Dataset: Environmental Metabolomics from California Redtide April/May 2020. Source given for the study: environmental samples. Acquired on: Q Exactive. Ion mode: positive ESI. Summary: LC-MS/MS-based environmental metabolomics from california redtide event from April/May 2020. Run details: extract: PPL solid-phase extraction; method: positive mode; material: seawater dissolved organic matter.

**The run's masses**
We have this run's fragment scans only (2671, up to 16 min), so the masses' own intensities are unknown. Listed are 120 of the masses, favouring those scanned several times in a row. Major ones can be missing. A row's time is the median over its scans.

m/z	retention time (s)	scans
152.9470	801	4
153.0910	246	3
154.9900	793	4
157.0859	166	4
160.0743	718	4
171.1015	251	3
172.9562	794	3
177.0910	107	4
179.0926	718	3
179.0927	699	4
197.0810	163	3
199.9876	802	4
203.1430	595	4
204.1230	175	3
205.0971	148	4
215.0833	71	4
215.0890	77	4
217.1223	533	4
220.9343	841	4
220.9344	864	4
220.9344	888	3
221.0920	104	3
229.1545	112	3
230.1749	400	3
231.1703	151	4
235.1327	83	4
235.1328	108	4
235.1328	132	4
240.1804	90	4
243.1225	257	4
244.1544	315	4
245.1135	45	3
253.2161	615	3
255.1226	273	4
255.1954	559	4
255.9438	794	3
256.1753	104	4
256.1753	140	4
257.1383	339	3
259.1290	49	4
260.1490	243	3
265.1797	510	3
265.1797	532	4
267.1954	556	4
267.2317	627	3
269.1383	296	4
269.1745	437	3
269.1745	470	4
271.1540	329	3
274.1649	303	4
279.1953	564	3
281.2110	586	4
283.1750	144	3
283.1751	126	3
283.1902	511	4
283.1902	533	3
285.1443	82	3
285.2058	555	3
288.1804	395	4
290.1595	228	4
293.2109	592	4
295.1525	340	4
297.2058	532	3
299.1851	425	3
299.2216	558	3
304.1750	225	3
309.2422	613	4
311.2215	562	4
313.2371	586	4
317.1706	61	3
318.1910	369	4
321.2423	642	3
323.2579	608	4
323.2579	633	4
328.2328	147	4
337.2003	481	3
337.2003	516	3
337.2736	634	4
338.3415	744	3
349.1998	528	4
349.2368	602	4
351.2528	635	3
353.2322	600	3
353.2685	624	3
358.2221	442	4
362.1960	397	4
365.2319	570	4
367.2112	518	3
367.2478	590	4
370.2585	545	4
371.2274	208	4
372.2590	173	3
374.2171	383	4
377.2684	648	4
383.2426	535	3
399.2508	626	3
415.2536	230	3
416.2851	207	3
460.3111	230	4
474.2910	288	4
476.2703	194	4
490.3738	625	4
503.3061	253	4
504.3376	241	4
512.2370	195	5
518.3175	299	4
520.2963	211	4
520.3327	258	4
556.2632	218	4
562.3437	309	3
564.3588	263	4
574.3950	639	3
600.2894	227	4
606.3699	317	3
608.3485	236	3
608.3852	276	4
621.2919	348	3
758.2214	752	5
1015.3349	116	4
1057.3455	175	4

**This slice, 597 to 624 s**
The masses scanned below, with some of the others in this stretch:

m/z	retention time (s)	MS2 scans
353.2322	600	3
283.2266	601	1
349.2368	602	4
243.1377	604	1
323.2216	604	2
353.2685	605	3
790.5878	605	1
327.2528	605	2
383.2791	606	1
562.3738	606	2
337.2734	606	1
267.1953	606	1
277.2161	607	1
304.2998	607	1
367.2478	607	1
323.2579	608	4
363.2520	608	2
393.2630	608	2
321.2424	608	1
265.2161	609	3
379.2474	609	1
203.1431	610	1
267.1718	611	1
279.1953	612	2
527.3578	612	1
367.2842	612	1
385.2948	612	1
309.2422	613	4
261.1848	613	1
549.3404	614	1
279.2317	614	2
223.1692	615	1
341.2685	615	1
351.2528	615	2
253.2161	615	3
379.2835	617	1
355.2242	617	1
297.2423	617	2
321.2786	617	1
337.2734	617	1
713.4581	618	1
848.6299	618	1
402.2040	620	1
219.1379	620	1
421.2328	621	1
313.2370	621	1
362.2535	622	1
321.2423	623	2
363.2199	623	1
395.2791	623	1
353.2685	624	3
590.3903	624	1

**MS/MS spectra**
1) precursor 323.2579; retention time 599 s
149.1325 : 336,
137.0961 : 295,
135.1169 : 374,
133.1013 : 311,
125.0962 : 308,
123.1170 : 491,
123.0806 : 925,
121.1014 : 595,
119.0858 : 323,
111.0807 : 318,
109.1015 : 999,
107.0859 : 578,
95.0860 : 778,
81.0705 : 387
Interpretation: Composition C20H35O3+; not identified further. Confidence 1.00.
Peak assignments: 81.0705 C6H9+ | 95.0860 C7H11+ | 107.0859 C8H11+ | 109.1015 C8H13+ | 111.0807 C7H11O+ | 119.0858 C9H11+ | 125.0962 C8H13O+ | 149.1325 C11H17+

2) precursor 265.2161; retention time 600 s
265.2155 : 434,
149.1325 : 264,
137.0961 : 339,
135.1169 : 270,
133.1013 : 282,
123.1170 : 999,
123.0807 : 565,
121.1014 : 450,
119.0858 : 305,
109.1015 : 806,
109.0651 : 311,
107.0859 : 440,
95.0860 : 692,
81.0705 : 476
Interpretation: Composition C17H29O2+; not identified further. Confidence 0.99.
Peak assignments: 81.0705 C6H9+ | 95.0860 C7H11+ | 107.0859 C8H11+ | 109.0651 C7H9O+ | 109.1015 C8H13+ | 119.0858 C9H11+ | 149.1325 C11H17+ | 265.2155 precursor

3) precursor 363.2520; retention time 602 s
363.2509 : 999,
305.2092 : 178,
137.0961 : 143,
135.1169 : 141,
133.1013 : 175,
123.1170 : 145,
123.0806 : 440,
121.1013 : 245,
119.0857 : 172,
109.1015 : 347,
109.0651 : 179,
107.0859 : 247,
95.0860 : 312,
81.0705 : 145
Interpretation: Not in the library, but it fragments like 5-(1,2,4a,5-tetramethyl-7-oxo-3,4,8,8a-tetrahydro-2H-naphthalen-1-yl)-3-methylpentanoic acid (CC1=CC(=O)CC2C1(C)CCC(C)C2(C)CCC(C)CC(=O)O) offset by +42.0106 = +C2H2O. Ion C22H35O4+, neutral C22H34O4. The link is tentative.
Peak assignments: 81.0705 C6H9+ | 95.0860 C7H11+ | 107.0859 C8H11+ | 109.0651 C7H9O+ | 109.1015 C8H13+ | 119.0857 C9H11+ | 363.2509 precursor

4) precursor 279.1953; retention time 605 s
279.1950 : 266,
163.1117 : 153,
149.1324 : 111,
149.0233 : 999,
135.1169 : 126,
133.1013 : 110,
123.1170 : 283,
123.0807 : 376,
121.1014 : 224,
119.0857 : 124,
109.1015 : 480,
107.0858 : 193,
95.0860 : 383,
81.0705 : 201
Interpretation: Composition C17H27O3+; not identified further. Confidence 1.00.
Peak assignments: 81.0705 C6H9+ | 95.0860 C7H11+ | 107.0858 C8H11+ | 109.1015 C8H13+ | 119.0857 C9H11+ | 149.1324 C11H17+ | 163.1117 C11H15O+ | 279.1950 precursor

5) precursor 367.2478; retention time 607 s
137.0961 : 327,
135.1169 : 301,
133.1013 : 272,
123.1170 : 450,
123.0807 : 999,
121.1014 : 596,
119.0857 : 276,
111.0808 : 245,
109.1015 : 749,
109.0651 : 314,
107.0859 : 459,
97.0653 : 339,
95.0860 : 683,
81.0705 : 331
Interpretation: Likely formula C21H34O5 ([M+H]+, ion C21H35O5+). Confidence 0.85.
Peak assignments: 81.0705 C6H9+ | 95.0860 C7H11+ | 97.0653 C6H9O+ | 107.0859 C8H11+ | 109.0651 C7H9O+ | 109.1015 C8H13+ | 111.0808 C7H11O+ | 119.0857 C9H11+

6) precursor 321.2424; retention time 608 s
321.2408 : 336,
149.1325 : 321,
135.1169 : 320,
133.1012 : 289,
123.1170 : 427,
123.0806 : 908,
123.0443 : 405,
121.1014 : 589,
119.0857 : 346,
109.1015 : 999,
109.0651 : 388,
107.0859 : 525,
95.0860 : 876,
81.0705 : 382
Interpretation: Composition C20H33O3+; not identified further. Confidence 1.00.
Peak assignments: 81.0705 C6H9+ | 95.0860 C7H11+ | 107.0859 C8H11+ | 109.0651 C7H9O+ | 109.1015 C8H13+ | 119.0857 C9H11+ | 123.0443 C7H7O2+ | 149.1325 C11H17+ | 321.2408 precursor

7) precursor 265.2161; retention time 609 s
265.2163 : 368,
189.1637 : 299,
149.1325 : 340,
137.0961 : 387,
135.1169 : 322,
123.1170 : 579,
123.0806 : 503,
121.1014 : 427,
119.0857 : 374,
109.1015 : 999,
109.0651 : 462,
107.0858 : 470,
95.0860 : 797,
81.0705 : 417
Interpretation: Composition C17H29O2+; not identified further. Confidence 0.99.
Peak assignments: 81.0705 C6H9+ | 95.0860 C7H11+ | 107.0858 C8H11+ | 109.0651 C7H9O+ | 109.1015 C8H13+ | 119.0857 C9H11+ | 149.1325 C11H17+ | 189.1637 C14H21+ loss of C3H8O2 | 265.2163 precursor

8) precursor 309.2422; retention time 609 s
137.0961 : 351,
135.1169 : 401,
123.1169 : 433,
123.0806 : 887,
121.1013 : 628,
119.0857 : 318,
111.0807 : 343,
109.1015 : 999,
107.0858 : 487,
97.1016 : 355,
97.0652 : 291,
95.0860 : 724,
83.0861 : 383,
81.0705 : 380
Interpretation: Composition C19H33O3+; not identified further. Confidence 1.00.
Peak assignments: 81.0705 C6H9+ | 83.0861 C6H11+ | 95.0860 C7H11+ | 97.0652 C6H9O+ | 97.1016 C7H13+ | 107.0858 C8H11+ | 109.1015 C8H13+ | 111.0807 C7H11O+ | 119.0857 C9H11+

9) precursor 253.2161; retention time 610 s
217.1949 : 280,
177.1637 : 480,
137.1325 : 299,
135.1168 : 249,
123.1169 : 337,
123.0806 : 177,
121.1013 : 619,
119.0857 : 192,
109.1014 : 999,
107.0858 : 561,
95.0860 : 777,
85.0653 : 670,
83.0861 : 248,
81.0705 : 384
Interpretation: Composition C16H29O2+; not identified further. Confidence 0.98.
Peak assignments: 81.0705 C6H9+ | 83.0861 C6H11+ | 85.0653 C5H9O+ | 95.0860 C7H11+ | 107.0858 C8H11+ | 109.1014 C8H13+ | 119.0857 C9H11+ | 137.1325 C10H17+ | 177.1637 C13H21+ loss of C3H8O2 | 217.1949 C16H25+ loss of 2 H2O

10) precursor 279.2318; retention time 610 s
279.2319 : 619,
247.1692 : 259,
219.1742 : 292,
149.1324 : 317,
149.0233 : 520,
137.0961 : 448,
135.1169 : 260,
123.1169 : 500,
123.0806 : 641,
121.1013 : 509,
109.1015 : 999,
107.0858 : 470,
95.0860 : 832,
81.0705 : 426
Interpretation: Composition C18H31O2+; not identified further. Confidence 0.99.
Possible structures for C18H30O2 [M+H]+ (probability): CC(=O)C=CC1C(C)(O)CCC2C(C)(C)CCCC21C, p=0.04 | CC(=O)C=CC1(O)C(C)CCC2C(C)(C)CCCC21C, p=0.03 | CC1CCC2(O1)C(C)C(=O)CC1C(C)(C)CCCC12C, p=0.03 | other, p=0.90
Peak assignments: 81.0705 C6H9+ | 95.0860 C7H11+ | 107.0858 C8H11+ | 109.1015 C8H13+ | 149.1324 C11H17+ | 219.1742 C15H23O+ loss of C3H8O | 279.2319 precursor

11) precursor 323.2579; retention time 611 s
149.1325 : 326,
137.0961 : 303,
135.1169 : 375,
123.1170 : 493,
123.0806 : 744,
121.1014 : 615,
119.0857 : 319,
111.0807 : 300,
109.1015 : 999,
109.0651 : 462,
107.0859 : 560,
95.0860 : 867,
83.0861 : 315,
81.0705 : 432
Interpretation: Composition C20H35O3+; not identified further. Confidence 1.00.
Peak assignments: 81.0705 C6H9+ | 83.0861 C6H11+ | 95.0860 C7H11+ | 107.0859 C8H11+ | 109.0651 C7H9O+ | 109.1015 C8H13+ | 111.0807 C7H11O+ | 119.0857 C9H11+ | 149.1325 C11H17+

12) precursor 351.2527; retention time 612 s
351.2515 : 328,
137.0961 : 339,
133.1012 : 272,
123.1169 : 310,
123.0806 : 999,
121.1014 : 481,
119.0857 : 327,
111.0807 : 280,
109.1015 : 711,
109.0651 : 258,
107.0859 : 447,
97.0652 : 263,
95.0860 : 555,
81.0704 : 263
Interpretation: Composition C21H35O4+; not identified further. Confidence 1.00.
Possible structures (probability): CCC1OC(=O)C(C)C(O)C(C)C(O)C(C)CC(C)C(=O)C(C)=CC1C as [M+H-H2O]+, p=0.06 | CCC1OC(=O)C(C)=CC(C)C(O)C(C)CC(C)C(=O)C(C)=CC1C as [M+H]+, p=0.04 | other, p=0.90
Peak assignments: 81.0704 C6H9+ | 95.0860 C7H11+ | 97.0652 C6H9O+ | 107.0859 C8H11+ | 109.0651 C7H9O+ | 109.1015 C8H13+ | 111.0807 C7H11O+ | 119.0857 C9H11+ | 351.2515 precursor

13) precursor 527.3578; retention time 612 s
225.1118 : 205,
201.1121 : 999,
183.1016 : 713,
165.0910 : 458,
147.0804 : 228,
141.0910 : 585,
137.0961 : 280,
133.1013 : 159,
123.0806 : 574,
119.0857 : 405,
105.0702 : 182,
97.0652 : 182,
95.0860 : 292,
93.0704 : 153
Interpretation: Best ion formula, uncertain: C29H51O8+. Confidence 0.61.
Peak assignments: 93.0704 C7H9+ | 95.0860 C7H11+ | 97.0652 C6H9O+ | 105.0702 C8H9+ | 119.0857 C9H11+ | 141.0910 C8H13O2+ | 147.0804 C10H11O+ | 165.0910 C10H13O2+ | 183.1016 C10H15O3+ | 201.1121 C10H17O4+ | 225.1118 C12H17O4+

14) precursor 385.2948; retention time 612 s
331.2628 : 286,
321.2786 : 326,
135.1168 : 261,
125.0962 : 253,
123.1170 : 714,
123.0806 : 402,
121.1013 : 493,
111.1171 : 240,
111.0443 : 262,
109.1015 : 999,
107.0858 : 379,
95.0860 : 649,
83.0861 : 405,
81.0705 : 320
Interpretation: Precursor loses CH2O2 + H2O to 321.2786. By mass alone: 125.0962 C8H13O+, 111.1171 C8H15+, 111.0443 C6H7O2+, 109.1015 C8H13+, 107.0858 C8H11+, 95.0860 C7H11+, 83.0861 C6H11+, 81.0705 C6H9+.

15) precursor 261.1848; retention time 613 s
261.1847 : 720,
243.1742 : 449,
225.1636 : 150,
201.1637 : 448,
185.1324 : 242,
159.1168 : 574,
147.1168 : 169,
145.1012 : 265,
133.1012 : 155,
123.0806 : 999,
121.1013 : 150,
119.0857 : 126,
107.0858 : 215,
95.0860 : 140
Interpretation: Composition C17H25O2+; not identified further. Confidence 0.99.
Peak assignments: 95.0860 C7H11+ | 107.0858 C8H11+ | 119.0857 C9H11+ | 145.1012 C11H13+ | 159.1168 C12H15+ | 185.1324 C14H17+ loss of C3H8O2 | 201.1637 C15H21+ loss of C2H4O2 | 225.1636 C17H21+ loss of 2 H2O | 243.1742 C17H23O+ loss of H2O | 261.1847 precursor

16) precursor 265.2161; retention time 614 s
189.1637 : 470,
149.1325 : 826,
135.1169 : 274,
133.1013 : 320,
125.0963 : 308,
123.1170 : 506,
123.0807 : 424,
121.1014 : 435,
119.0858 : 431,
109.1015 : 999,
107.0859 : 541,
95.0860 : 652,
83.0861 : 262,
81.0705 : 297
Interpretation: Composition C17H29O2+; not identified further. Confidence 1.00.
Peak assignments: 81.0705 C6H9+ | 83.0861 C6H11+ | 95.0860 C7H11+ | 107.0859 C8H11+ | 109.1015 C8H13+ | 119.0858 C9H11+ | 125.0963 C8H13O+ | 149.1325 C11H17+ | 189.1637 C14H21+ loss of C3H8O2

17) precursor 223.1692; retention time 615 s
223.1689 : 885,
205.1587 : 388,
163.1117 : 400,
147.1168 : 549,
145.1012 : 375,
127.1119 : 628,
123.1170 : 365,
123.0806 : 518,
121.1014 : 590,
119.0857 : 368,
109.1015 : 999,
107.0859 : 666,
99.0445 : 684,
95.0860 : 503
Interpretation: Composition C14H23O2+; not identified further. Confidence 1.00.
Peak assignments: 95.0860 C7H11+ | 99.0445 C5H7O2+ | 107.0859 C8H11+ | 109.1015 C8H13+ | 119.0857 C9H11+ | 127.1119 C8H15O+ loss of C6H8O | 145.1012 C11H13+ | 163.1117 C11H15O+ loss of C3H8O | 205.1587 C14H21O+ loss of H2O | 223.1689 precursor

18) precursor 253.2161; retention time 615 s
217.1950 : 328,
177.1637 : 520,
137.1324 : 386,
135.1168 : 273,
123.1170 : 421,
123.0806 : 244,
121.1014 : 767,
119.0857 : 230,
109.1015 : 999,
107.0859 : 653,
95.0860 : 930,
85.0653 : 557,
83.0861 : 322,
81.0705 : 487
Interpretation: Composition C16H29O2+; not identified further. Confidence 1.00.
Peak assignments: 81.0705 C6H9+ | 83.0861 C6H11+ | 85.0653 C5H9O+ | 95.0860 C7H11+ | 107.0859 C8H11+ | 109.1015 C8H13+ | 119.0857 C9H11+ | 137.1324 C10H17+ | 177.1637 C13H21+ loss of C3H8O2 | 217.1950 C16H25+ loss of 2 H2O

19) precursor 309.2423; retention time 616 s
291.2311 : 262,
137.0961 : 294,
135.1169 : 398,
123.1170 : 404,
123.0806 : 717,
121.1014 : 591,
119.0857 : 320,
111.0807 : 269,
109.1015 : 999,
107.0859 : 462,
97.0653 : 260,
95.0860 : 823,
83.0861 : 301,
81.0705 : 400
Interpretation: Composition C19H33O3+; not identified further. Confidence 1.00.
Peak assignments: 81.0705 C6H9+ | 83.0861 C6H11+ | 95.0860 C7H11+ | 97.0653 C6H9O+ | 107.0859 C8H11+ | 109.1015 C8H13+ | 111.0807 C7H11O+ | 119.0857 C9H11+

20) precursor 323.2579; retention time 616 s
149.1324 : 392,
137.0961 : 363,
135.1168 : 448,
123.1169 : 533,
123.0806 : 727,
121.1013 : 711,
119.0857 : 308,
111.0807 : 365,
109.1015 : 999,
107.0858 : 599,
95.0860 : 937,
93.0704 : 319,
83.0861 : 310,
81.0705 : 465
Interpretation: Composition C20H35O3+; not identified further. Confidence 1.00.
Peak assignments: 81.0705 C6H9+ | 83.0861 C6H11+ | 93.0704 C7H9+ | 95.0860 C7H11+ | 107.0858 C8H11+ | 109.1015 C8H13+ | 111.0807 C7H11O+ | 119.0857 C9H11+ | 149.1324 C11H17+

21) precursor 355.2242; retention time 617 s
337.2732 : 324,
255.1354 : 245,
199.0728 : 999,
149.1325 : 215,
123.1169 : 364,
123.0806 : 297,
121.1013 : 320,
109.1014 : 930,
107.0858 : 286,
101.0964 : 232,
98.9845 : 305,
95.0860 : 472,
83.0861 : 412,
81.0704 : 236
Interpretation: Likely formula C16H35O6P ([M+H]+, ion C16H36O6P+). Confidence 0.78.
Possible structures for C16H35O6P [M+H]+ (probability): CCCCOCCOP(=O)(OCCCC)OCCOCCCC (in silico), p=0.21 | other, p=0.79
Peak assignments: 81.0704 C6H9+ | 83.0861 C6H11+ | 95.0860 C7H11+ | 98.9845 H4O4P+ | 101.0964 C6H13O+ | 107.0858 C8H11+ | 109.1014 C8H13+ | 149.1325 C11H17+ | 199.0728 C6H16O5P+ | 255.1354 C10H24O5P+

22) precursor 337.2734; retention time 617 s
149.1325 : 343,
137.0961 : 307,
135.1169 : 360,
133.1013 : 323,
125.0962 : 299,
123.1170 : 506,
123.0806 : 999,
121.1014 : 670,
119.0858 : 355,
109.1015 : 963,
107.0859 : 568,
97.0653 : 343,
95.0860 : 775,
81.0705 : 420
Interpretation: Composition C21H37O3+; not identified further. Confidence 1.00.
Peak assignments: 81.0705 C6H9+ | 95.0860 C7H11+ | 97.0653 C6H9O+ | 107.0859 C8H11+ | 109.1015 C8H13+ | 119.0858 C9H11+ | 125.0962 C8H13O+ | 149.1325 C11H17+

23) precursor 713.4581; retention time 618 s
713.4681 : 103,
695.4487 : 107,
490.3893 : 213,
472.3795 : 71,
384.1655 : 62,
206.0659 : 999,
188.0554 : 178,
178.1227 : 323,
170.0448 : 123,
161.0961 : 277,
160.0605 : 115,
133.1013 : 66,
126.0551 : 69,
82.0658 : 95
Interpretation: Best ion formula, uncertain: C37H65N2O11+. Confidence 0.79.
Peak assignments: 82.0658 C5H8N+ | 126.0551 C6H8NO2+ | 160.0605 C6H10NO4+ | 161.0961 C11H13O+ | 170.0448 C7H8NO4+ | 178.1227 C11H16NO+ | 188.0554 C7H10NO5+ | 206.0659 C7H12NO6+ | 384.1655 C18H26NO8+ | 472.3795 C30H50NO3+ | 490.3893 C30H52NO4+ | 695.4487 C37H63N2O10+ loss of H2O | 713.4681 precursor

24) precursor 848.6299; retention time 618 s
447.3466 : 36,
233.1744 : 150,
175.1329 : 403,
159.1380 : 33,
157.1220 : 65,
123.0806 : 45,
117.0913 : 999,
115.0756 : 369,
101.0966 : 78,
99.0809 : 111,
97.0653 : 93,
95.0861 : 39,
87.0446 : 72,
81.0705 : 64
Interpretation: [M+NH4]+ of C42H86O15, probably CC(O)COC(C)COC(C)COC(C)COC(C)COC(C)COC(C)COC(C)COC(C)COC(C)COC(C)COC(C)COC(C)COC(C)CO. Confidence 0.77.
Possible structures for C42H86O15 [M+NH4]+ (probability): CC(O)COC(C)COC(C)COC(C)COC(C)COC(C)COC(C)COC(C)COC(C)COC(C)COC(C)COC(C)COC(C)COC(C)CO, p=0.77 | other, p=0.23
Peak assignments: 81.0705 C6H9+ | 87.0446 C4H7O2+ | 97.0653 C6H9O+ | 99.0809 C6H11O+ | 101.0966 C6H13O+ | 115.0756 C6H11O2+ | 117.0913 C6H13O2+ | 157.1220 C9H17O2+ | 175.1329 C9H19O3+

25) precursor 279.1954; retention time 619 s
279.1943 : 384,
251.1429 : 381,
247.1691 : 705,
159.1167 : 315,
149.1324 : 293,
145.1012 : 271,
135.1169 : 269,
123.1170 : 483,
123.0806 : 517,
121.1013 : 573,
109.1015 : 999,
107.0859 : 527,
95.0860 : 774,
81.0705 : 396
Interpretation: Composition C17H27O3+; not identified further. Confidence 0.96.
Peak assignments: 81.0705 C6H9+ | 95.0860 C7H11+ | 107.0859 C8H11+ | 109.1015 C8H13+ | 145.1012 C11H13+ | 149.1324 C11H17+ | 159.1167 C12H15+ | 247.1691 C16H23O2+ loss of CH4O | 279.1943 precursor

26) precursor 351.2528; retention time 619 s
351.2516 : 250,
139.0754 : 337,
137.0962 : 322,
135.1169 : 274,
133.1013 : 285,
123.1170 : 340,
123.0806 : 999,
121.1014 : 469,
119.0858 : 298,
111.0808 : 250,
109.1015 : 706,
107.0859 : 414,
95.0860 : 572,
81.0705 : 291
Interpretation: Composition C21H35O4+; not identified further. Confidence 1.00.
Possible structures (probability): CCC1OC(=O)C(C)C(O)C(C)C(O)C(C)CC(C)C(=O)C(C)=CC1C as [M+H-H2O]+, p=0.06 | CCC1OC(=O)C(C)=CC(C)C(O)C(C)CC(C)C(=O)C(C)=CC1C as [M+H]+, p=0.04 | other, p=0.90
Peak assignments: 81.0705 C6H9+ | 95.0860 C7H11+ | 107.0859 C8H11+ | 109.1015 C8H13+ | 111.0808 C7H11O+ | 119.0858 C9H11+ | 139.0754 C8H11O2+ | 351.2516 precursor

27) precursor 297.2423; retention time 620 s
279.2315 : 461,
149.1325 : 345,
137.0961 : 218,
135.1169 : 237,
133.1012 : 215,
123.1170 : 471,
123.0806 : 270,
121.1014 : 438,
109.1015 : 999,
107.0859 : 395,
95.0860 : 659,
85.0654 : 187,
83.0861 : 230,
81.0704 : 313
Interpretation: Composition C18H33O3+; not identified further. Confidence 1.00.
Peak assignments: 81.0704 C6H9+ | 83.0861 C6H11+ | 85.0654 C5H9O+ | 95.0860 C7H11+ | 107.0859 C8H11+ | 109.1015 C8H13+ | 149.1325 C11H17+

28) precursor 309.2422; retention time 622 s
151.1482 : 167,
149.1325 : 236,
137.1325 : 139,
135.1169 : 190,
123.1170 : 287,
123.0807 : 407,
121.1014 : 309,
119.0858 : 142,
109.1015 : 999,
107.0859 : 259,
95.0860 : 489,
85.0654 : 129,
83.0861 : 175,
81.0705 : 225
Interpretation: Composition C19H33O3+; not identified further. Confidence 1.00.
Peak assignments: 81.0705 C6H9+ | 83.0861 C6H11+ | 85.0654 C5H9O+ | 95.0860 C7H11+ | 107.0859 C8H11+ | 109.1015 C8H13+ | 119.0858 C9H11+ | 137.1325 C10H17+ | 149.1325 C11H17+ | 151.1482 C11H19+

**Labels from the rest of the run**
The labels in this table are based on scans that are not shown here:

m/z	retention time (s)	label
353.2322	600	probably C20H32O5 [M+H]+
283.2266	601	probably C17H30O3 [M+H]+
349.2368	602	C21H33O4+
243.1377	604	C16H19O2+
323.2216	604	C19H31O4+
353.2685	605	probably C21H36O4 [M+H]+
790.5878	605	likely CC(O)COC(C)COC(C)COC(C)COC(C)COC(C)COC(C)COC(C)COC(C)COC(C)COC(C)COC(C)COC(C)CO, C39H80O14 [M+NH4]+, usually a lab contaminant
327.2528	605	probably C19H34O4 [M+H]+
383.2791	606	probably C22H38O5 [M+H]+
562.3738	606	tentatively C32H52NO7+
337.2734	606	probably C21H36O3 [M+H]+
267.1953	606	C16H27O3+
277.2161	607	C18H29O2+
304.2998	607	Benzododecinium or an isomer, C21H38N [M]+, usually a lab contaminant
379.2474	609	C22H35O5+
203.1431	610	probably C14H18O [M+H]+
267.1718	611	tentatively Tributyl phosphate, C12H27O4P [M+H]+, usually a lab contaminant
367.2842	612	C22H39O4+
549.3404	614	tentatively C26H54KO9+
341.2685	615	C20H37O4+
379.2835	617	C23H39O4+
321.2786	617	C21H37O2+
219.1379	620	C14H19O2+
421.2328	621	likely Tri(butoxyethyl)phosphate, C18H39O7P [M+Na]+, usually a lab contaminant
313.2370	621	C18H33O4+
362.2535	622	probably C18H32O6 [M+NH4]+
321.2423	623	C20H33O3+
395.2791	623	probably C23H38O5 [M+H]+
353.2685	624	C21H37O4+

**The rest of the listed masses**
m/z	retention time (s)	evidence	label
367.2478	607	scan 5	probably C21H34O5 [M+H]+
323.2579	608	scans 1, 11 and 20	C20H35O3+
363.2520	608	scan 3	C22H35O4+
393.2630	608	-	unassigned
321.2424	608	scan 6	C20H33O3+
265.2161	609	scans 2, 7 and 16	C17H29O2+
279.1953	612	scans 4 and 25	C17H27O3+
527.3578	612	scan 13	tentatively C29H51O8+
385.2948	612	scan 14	unassigned
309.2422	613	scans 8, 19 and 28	C19H33O3+
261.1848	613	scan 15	C17H25O2+
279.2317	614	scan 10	C18H31O2+
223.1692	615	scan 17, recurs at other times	C14H23O2+ (perhaps background, or a peak's tail)
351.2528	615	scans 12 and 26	C21H35O4+
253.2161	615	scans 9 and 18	C16H29O2+
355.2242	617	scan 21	probably C16H35O6P [M+H]+
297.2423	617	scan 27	C18H33O3+
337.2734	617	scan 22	C21H37O3+
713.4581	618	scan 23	tentatively C37H65N2O11+
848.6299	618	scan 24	likely CC(O)COC(C)COC(C)COC(C)COC(C)COC(C)COC(C)COC(C)COC(C)COC(C)COC(C)COC(C)COC(C)COC(C)CO, C42H86O15 [M+NH4]+, usually a lab contaminant
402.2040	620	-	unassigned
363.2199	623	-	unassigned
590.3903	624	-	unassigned